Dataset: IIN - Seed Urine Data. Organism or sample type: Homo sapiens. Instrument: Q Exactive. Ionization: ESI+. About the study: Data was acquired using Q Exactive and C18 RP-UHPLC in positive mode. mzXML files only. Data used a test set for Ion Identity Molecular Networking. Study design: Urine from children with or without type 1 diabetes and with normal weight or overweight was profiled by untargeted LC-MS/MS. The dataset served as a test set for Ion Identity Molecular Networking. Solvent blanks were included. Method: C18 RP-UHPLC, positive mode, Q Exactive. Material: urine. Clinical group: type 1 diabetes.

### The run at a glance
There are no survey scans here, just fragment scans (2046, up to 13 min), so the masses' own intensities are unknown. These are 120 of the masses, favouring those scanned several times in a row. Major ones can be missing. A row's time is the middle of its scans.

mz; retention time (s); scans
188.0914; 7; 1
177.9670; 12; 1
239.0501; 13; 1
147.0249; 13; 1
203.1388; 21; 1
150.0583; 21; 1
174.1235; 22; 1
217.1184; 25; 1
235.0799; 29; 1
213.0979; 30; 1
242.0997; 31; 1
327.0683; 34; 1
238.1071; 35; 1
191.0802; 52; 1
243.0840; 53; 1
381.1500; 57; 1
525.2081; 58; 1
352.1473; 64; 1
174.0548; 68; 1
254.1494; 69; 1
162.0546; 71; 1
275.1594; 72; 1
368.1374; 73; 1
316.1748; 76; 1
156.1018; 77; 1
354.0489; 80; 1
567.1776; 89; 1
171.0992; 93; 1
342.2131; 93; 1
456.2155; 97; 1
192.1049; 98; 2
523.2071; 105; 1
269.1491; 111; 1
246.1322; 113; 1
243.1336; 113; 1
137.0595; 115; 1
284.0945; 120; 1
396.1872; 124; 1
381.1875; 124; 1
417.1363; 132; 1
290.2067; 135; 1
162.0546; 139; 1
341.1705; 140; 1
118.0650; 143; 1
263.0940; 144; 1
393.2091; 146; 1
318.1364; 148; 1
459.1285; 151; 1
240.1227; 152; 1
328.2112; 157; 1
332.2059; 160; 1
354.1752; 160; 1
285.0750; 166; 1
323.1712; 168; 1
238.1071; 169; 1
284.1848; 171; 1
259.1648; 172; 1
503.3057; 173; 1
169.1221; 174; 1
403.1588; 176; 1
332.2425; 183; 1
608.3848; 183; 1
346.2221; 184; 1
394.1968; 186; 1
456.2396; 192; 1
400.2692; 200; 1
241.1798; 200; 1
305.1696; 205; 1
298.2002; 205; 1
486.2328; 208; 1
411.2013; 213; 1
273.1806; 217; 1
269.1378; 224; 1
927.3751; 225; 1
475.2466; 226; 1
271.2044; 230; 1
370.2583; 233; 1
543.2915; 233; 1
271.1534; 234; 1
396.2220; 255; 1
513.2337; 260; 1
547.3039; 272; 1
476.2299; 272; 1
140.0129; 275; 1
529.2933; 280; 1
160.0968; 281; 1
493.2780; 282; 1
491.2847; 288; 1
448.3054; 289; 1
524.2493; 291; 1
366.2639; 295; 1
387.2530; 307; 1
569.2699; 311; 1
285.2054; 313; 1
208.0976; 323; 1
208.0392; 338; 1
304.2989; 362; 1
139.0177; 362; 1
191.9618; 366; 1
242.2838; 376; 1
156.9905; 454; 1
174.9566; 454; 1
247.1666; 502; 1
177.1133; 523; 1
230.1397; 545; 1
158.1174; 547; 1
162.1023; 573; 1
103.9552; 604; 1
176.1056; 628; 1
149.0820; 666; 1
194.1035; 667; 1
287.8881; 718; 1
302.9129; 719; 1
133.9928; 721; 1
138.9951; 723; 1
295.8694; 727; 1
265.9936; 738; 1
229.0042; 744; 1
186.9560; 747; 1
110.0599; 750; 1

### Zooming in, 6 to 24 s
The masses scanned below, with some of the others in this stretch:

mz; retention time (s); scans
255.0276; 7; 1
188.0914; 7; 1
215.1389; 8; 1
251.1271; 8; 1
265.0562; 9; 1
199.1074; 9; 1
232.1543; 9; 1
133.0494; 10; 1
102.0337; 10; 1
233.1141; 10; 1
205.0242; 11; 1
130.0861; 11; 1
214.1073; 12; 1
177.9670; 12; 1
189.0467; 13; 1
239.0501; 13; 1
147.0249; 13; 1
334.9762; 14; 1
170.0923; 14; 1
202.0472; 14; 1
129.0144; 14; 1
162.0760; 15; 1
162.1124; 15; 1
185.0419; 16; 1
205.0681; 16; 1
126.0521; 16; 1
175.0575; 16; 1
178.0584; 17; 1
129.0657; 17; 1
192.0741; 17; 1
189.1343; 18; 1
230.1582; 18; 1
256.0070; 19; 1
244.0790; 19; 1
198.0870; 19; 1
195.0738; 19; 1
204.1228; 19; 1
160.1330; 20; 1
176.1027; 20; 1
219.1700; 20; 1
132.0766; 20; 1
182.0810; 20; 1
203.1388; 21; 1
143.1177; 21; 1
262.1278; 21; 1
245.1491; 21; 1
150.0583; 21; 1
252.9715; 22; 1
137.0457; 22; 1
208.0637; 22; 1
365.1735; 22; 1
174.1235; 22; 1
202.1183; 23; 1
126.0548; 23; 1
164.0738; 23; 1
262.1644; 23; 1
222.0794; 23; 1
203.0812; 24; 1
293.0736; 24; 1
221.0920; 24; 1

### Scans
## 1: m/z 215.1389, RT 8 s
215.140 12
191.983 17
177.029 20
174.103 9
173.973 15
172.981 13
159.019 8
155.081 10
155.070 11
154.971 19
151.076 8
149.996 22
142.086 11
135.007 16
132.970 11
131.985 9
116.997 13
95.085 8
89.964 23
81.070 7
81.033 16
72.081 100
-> Best ion formula, uncertain: C10H19N2O3+. This scan alone may not settle the call. Much of the strong signal is not assigned to this ion.

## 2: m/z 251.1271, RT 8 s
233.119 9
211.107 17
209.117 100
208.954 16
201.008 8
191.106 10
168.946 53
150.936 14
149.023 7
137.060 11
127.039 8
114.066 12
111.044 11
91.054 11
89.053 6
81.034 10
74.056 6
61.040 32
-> Best ion formula, uncertain: C14H19O4+. (p = 0.82).
Structure candidates, most likely first: CCCCCc1oc(CCC(=O)O)c(C(=O)O)c1C as [M+H-H2O]+, p=0.13; COc1cc2c(c(OC(C)=O)c1C)COC(C)C2 as [M+H]+, p=0.04; none of these, p=0.83
Peak formulas, by exact mass: 209.117: C12H17O3+ loss of C2H2O; 191.106: C12H15O2+ loss of C2H4O2; 149.023: C8H5O3+; 137.060: C8H9O2+; 127.039: C6H7O3+; 111.044: C6H7O2+; 91.054: C7H7+; 81.034: C5H5O+

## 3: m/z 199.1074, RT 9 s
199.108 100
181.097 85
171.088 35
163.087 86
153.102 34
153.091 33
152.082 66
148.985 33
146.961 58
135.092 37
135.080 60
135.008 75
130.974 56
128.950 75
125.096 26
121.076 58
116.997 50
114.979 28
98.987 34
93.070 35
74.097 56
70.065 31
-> Ion formula C9H15N2O3+; adduct and structure open. This scan alone may not settle the call.

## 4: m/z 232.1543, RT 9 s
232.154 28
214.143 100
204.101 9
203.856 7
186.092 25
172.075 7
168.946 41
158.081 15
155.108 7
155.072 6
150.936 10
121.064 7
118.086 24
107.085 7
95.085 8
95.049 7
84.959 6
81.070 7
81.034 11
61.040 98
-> Precursor loses H2O to 214.143. Low-mass fragments fit 158.081 C7H12NO3+, 118.086 C5H12NO2+, 95.085 C7H11+, 81.070 C6H9+. No formula scored well. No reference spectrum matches.

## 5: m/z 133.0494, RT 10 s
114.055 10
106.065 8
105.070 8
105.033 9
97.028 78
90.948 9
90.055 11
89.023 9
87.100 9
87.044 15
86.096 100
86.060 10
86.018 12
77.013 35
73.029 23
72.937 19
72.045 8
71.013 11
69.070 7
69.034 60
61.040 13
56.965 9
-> Precursor loses 2 H2O to 97.028, CH2O2 to 87.044, C2H4O2 to 73.029, CH2O2 + H2O to 69.034. Low-mass fragments fit 89.023 C3H5O3+, 87.044 C4H7O2+, 73.029 C3H5O2+, 72.045 C3H6NO+, 71.013 C3H3O2+, 69.034 C4H5O+. No formula scored well. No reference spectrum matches.

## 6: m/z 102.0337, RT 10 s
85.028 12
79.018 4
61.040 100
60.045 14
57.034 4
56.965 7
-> No formula scored well. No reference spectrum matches.

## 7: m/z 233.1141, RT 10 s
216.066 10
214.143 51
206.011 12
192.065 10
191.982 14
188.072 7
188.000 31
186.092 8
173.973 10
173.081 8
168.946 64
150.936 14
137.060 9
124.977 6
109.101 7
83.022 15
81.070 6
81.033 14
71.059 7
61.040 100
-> Low-mass fragments fit 137.060 C8H9O2+, 109.101 C8H13+, 81.070 C6H9+, 81.033 C5H5O+. No formula scored well. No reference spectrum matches.

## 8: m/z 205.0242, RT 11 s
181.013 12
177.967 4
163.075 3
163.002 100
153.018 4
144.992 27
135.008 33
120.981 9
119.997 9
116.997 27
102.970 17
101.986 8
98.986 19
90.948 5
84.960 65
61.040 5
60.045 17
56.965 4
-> Likely calcium adduct ion: CaC3H9N4O4+. (p = 0.82)

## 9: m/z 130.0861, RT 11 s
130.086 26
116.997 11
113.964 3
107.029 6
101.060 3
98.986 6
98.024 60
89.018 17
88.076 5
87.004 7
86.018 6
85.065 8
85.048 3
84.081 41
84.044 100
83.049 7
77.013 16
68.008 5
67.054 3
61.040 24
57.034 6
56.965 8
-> Ion C6H12NO2+, likely [M+H]+ of C6H11NO2; structure open. (p = 0.80).
Peak formulas, by exact mass: 130.086: precursor; 88.076: C4H10NO+ loss of C2H2O; 85.065: C5H9O+ loss of CH3NO; 84.081: C5H10N+ loss of CH2O2; 84.044: C4H6NO+ loss of C2H6O; 83.049: C5H7O+ loss of CH5NO; 57.034: C3H5O+ loss of C3H7NO

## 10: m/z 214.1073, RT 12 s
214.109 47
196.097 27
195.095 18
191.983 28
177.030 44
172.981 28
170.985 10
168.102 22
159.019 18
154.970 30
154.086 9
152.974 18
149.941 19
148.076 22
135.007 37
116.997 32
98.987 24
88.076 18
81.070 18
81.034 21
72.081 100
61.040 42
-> Best ion formula, uncertain: C10H16NO4+.

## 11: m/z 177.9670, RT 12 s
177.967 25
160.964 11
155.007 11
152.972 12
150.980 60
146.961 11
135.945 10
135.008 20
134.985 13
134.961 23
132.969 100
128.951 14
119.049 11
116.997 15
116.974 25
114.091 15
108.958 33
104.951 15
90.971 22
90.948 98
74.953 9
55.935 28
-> Likely inorganic or metal-containing ion. (p = 0.80)

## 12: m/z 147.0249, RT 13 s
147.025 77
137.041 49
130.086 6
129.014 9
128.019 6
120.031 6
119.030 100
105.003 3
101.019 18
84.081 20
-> Likely magnesium adduct ion: MgC2H7N2O4+. (p = 0.55)

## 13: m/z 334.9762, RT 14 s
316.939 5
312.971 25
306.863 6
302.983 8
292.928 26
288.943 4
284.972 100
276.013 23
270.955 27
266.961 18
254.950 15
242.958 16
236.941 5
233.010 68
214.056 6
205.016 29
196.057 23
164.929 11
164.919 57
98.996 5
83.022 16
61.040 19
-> Likely inorganic or metal-containing ion. (p = 0.80)

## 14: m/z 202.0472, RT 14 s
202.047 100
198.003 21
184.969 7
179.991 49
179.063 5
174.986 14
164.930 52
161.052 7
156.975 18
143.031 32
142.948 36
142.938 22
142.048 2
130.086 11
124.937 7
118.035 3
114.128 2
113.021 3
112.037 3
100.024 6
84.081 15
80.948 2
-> Ion formula C9H9NNaO3+; adduct and structure open. This ion alone may not settle the call. Much of the strong signal is not assigned to this ion.

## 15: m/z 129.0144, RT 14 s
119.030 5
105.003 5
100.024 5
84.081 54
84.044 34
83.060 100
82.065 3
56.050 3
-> Likely magnesium adduct ion: MgC2H5N2O3+. This scan alone may not settle the call. (p = 0.78)

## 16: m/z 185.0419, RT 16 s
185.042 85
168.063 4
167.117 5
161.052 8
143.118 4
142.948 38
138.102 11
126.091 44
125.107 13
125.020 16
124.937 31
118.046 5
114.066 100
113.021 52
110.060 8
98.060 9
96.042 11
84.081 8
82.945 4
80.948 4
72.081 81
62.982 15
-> Best ion formula, uncertain: C6H10NaO5+. This scan alone may not settle the call.

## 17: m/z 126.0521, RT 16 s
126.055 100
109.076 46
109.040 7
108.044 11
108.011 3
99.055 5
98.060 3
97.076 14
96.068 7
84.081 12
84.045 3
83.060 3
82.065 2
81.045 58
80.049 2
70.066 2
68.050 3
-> Ion C6H8NO2+, likely [M+H]+ of C6H7NO2; structure open.

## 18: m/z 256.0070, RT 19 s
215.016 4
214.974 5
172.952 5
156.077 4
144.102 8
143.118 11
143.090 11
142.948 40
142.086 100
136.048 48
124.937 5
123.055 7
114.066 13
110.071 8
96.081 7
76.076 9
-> No formula scored well. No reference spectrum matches.

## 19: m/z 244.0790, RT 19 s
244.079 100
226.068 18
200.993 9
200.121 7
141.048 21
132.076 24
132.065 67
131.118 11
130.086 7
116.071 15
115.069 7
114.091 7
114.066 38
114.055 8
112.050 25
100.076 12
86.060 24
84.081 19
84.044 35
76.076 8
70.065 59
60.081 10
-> Ion C8H15NNaO6+, likely [M+Na]+ of C8H15NO6; structure open. (p = 0.90).
Structure candidates for C8H15NO6 [M+Na]+, most likely first: N-acetylglucosamine, CC(=O)NC1C(O)OC(CO)C(O)C1O, p=0.06; N-Acetyl-D-Mannosamine, CC(=O)NC(C=O)C(O)C(O)C(O)CO, p=0.05; none of these, p=0.89
Peak formulas, by exact mass: 244.079: precursor; 226.068: C8H13NNaO5+ loss of H2O; 132.065: C5H10NO3+; 130.086: C6H12NO2+; 116.071: C5H10NO2+; 114.091: C6H12NO+; 100.076: C5H10NO+; 86.060: C4H8NO+; 84.081: C5H10N+; 84.044: C4H6NO+; 76.076: C3H10NO+; 70.065: C4H8N+; 60.081: C3H10N+

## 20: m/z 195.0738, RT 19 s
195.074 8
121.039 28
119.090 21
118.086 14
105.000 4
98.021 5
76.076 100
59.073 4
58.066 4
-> Ion C7H12N2NaO3+, likely [M+Na]+ of C7H12N2O3; structure open. (p = 0.76).
Peak formulas, by exact mass: 195.074: precursor; 121.039: C6H5N2O+; 118.086: C5H12NO2+ loss of C2NNaO; 98.021: C2H5NNaO2+ loss of C5H7NO; 76.076: C3H10NO+

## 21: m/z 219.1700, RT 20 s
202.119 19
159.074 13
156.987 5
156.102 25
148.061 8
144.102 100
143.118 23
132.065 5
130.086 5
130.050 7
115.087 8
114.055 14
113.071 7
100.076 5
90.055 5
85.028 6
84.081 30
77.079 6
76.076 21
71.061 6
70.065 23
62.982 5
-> Best ion formula, uncertain: C10H23N2O3+. The call may need more than this one scan. (p = 0.71).
Peak formulas, by exact mass: 156.102: C8H14NO2+; 144.102: C7H14NO2+ loss of C3H9NO; 143.118: C7H15N2O+ loss of C3H8O2; 132.065: C5H10NO3+ loss of C5H13N; 130.086: C6H12NO2+ loss of C4H11NO; 115.087: C5H11N2O+; 114.055: C5H8NO2+; 113.071: C5H9N2O+; 100.076: C5H10NO+; 90.055: C3H8NO2+; 85.028: C4H5O2+; 84.081: C5H10N+; 76.076: C3H10NO+; 71.061: C3H7N2+; 70.065: C4H8N+

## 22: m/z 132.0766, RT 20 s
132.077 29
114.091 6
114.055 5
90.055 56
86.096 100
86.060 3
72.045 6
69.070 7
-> Ion formula C4H10N3O2+; adduct and structure open. Much of the strong signal is not assigned to this ion.

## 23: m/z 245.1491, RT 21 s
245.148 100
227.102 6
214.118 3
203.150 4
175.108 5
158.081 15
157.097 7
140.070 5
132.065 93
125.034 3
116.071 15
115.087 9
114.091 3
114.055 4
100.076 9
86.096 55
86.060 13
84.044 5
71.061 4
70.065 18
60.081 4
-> Tentatively CC(C)CC(N)C(=O)N1CC(O)CC1C(=O)O or a related isomer (C11H20N2O4, [M+H]+). (p = 0.64). Class: Carboxylic acids and derivatives.
Peak formulas, by exact mass: 245.148: precursor; 175.108: C7H15N2O3+ loss of C4H6O; 158.081: C7H12NO3+ loss of C4H9NO; 157.097: C7H13N2O2+ loss of C4H8O2; 140.070: C7H10NO2+; 132.065: C5H10NO3+; 116.071: C5H10NO2+; 115.087: C5H11N2O+; 114.055: C5H8NO2+; 100.076: C5H10NO+; 86.096: C5H12N+; 86.060: C4H8NO+; 84.044: C4H6NO+; 71.061: C3H7N2+; 70.065: C4H8N+; 60.081: C3H10N+

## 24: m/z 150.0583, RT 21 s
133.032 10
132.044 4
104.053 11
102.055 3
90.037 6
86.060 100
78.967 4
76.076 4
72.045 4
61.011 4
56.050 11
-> Tentatively Methionine, CSCCC(N)C(=O)O (C5H11NO2S, [M+H]+). (p = 0.56).
Structure candidates for C5H11NO2S [M+H]+, most likely first: Methionine, CSCCC(N)C(=O)O, p=0.56; none of these, p=0.44
Peak formulas, by exact mass: 133.032: C5H9O2S+ loss of NH3; 104.053: C4H10NS+ loss of CH2O2; 90.037: C3H8NS+ loss of C2H4O2; 86.060: C4H8NO+ loss of CH4OS; 76.076: C3H10NO+ loss of C2H2OS; 56.050: C3H6N+ loss of C2H6O2S

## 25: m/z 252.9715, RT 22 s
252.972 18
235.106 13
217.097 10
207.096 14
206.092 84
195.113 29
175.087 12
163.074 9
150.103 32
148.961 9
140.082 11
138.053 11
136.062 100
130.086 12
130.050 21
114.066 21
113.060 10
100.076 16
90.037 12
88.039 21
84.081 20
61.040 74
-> No formula scored well. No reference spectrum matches.

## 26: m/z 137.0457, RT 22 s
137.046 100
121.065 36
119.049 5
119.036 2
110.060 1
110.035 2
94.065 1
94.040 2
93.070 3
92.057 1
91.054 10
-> Ion formula C5H5N4O+; adduct and structure open.

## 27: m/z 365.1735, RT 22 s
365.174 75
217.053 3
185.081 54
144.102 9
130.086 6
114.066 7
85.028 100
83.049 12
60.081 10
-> Ion C15H29N2O6S+, likely [M+H]+ of C15H28N2O6S; structure open. (p = 0.71).
Structure candidates for C15H28N2O6S [M+H]+, most likely first: CC(SCC(N)C(=O)O)C(C)C(=O)OC(CC(=O)[O-])C[N+](C)(C)C (in silico), p=0.12; none of these, p=0.88
Peak formulas, by exact mass: 365.174: precursor; 185.081: C9H13O4+; 144.102: C7H14NO2+; 130.086: C6H12NO2+; 85.028: C4H5O2+; 83.049: C5H7O+; 60.081: C3H10N+

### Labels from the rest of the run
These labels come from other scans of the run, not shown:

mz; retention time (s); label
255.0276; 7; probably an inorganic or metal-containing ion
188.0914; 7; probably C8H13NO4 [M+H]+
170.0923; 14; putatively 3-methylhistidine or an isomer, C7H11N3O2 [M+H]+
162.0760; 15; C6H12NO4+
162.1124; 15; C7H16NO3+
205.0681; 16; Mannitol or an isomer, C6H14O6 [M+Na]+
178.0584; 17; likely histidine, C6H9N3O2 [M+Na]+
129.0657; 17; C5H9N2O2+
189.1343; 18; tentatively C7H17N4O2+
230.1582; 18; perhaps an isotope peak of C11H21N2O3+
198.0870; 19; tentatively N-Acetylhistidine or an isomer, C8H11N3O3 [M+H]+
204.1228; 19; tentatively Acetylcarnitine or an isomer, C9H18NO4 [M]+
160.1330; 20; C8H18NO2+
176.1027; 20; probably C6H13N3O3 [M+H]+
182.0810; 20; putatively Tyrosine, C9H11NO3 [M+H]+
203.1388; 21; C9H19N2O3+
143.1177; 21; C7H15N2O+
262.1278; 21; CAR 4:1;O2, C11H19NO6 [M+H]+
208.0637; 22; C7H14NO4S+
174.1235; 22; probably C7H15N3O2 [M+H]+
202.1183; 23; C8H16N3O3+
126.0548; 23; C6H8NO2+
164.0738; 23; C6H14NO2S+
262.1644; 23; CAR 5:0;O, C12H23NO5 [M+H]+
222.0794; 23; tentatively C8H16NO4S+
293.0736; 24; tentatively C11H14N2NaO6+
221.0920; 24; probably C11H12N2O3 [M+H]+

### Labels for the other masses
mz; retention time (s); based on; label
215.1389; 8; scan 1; tentatively C10H19N2O3+ (the spectrum may be mixed)
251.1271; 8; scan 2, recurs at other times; tentatively C14H19O4+ (perhaps background, or a peak's tail)
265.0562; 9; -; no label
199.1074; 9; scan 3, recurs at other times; probably C9H15N2O3+ (perhaps background, or a peak's tail)
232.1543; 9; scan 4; no label
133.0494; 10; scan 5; no label
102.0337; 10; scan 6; no label
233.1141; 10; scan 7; no label
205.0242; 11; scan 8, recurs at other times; probably a calcium adduct ion (perhaps background, or a peak's tail)
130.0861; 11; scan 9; probably C6H11NO2 [M+H]+
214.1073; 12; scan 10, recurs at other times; tentatively C10H16NO4+ (perhaps background, or a peak's tail)
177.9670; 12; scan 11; probably an inorganic or metal-containing ion
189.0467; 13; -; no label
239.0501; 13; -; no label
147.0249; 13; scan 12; probably a magnesium adduct ion
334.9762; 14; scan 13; probably an inorganic or metal-containing ion
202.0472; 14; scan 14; probably C9H9NNaO3+ (the spectrum may be mixed)
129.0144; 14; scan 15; probably a magnesium adduct ion
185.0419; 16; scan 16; tentatively C6H10NaO5+
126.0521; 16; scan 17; probably C6H7NO2 [M+H]+
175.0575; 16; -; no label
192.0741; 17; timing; probably [M+Na]+ of the molecule that gives 170.0923 (putatively 3-methylhistidine or an isomer)
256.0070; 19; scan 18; no label
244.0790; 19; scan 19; probably C8H15NO6 [M+Na]+
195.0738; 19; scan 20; probably C7H12N2O3 [M+Na]+
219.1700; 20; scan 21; tentatively C10H23N2O3+
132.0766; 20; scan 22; probably C4H10N3O2+ (the spectrum may be mixed)
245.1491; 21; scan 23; tentatively CC(C)CC(N)C(=O)N1CC(O)CC1C(=O)O or an isomer, C11H20N2O4 [M+H]+
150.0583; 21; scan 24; tentatively Methionine, C5H11NO2S [M+H]+
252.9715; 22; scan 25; no label
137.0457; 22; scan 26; probably C5H5N4O+
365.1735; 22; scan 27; probably C15H28N2O6S [M+H]+
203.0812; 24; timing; probably [M+H-H2O]+ of the molecule that gives 221.0920 (C11H12N2O3)

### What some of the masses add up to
- At 14 s, 2 masses probably come from one molecule, putatively 3-methylhistidine or an isomer (C7H11N3O2): 170.0923 [M+H]+ and 192.0741 [M+Na]+.
- At 24 s, 2 masses probably come from one molecule, C11H12N2O3: 221.0920 [M+H]+ and 203.0812 [M+H-H2O]+.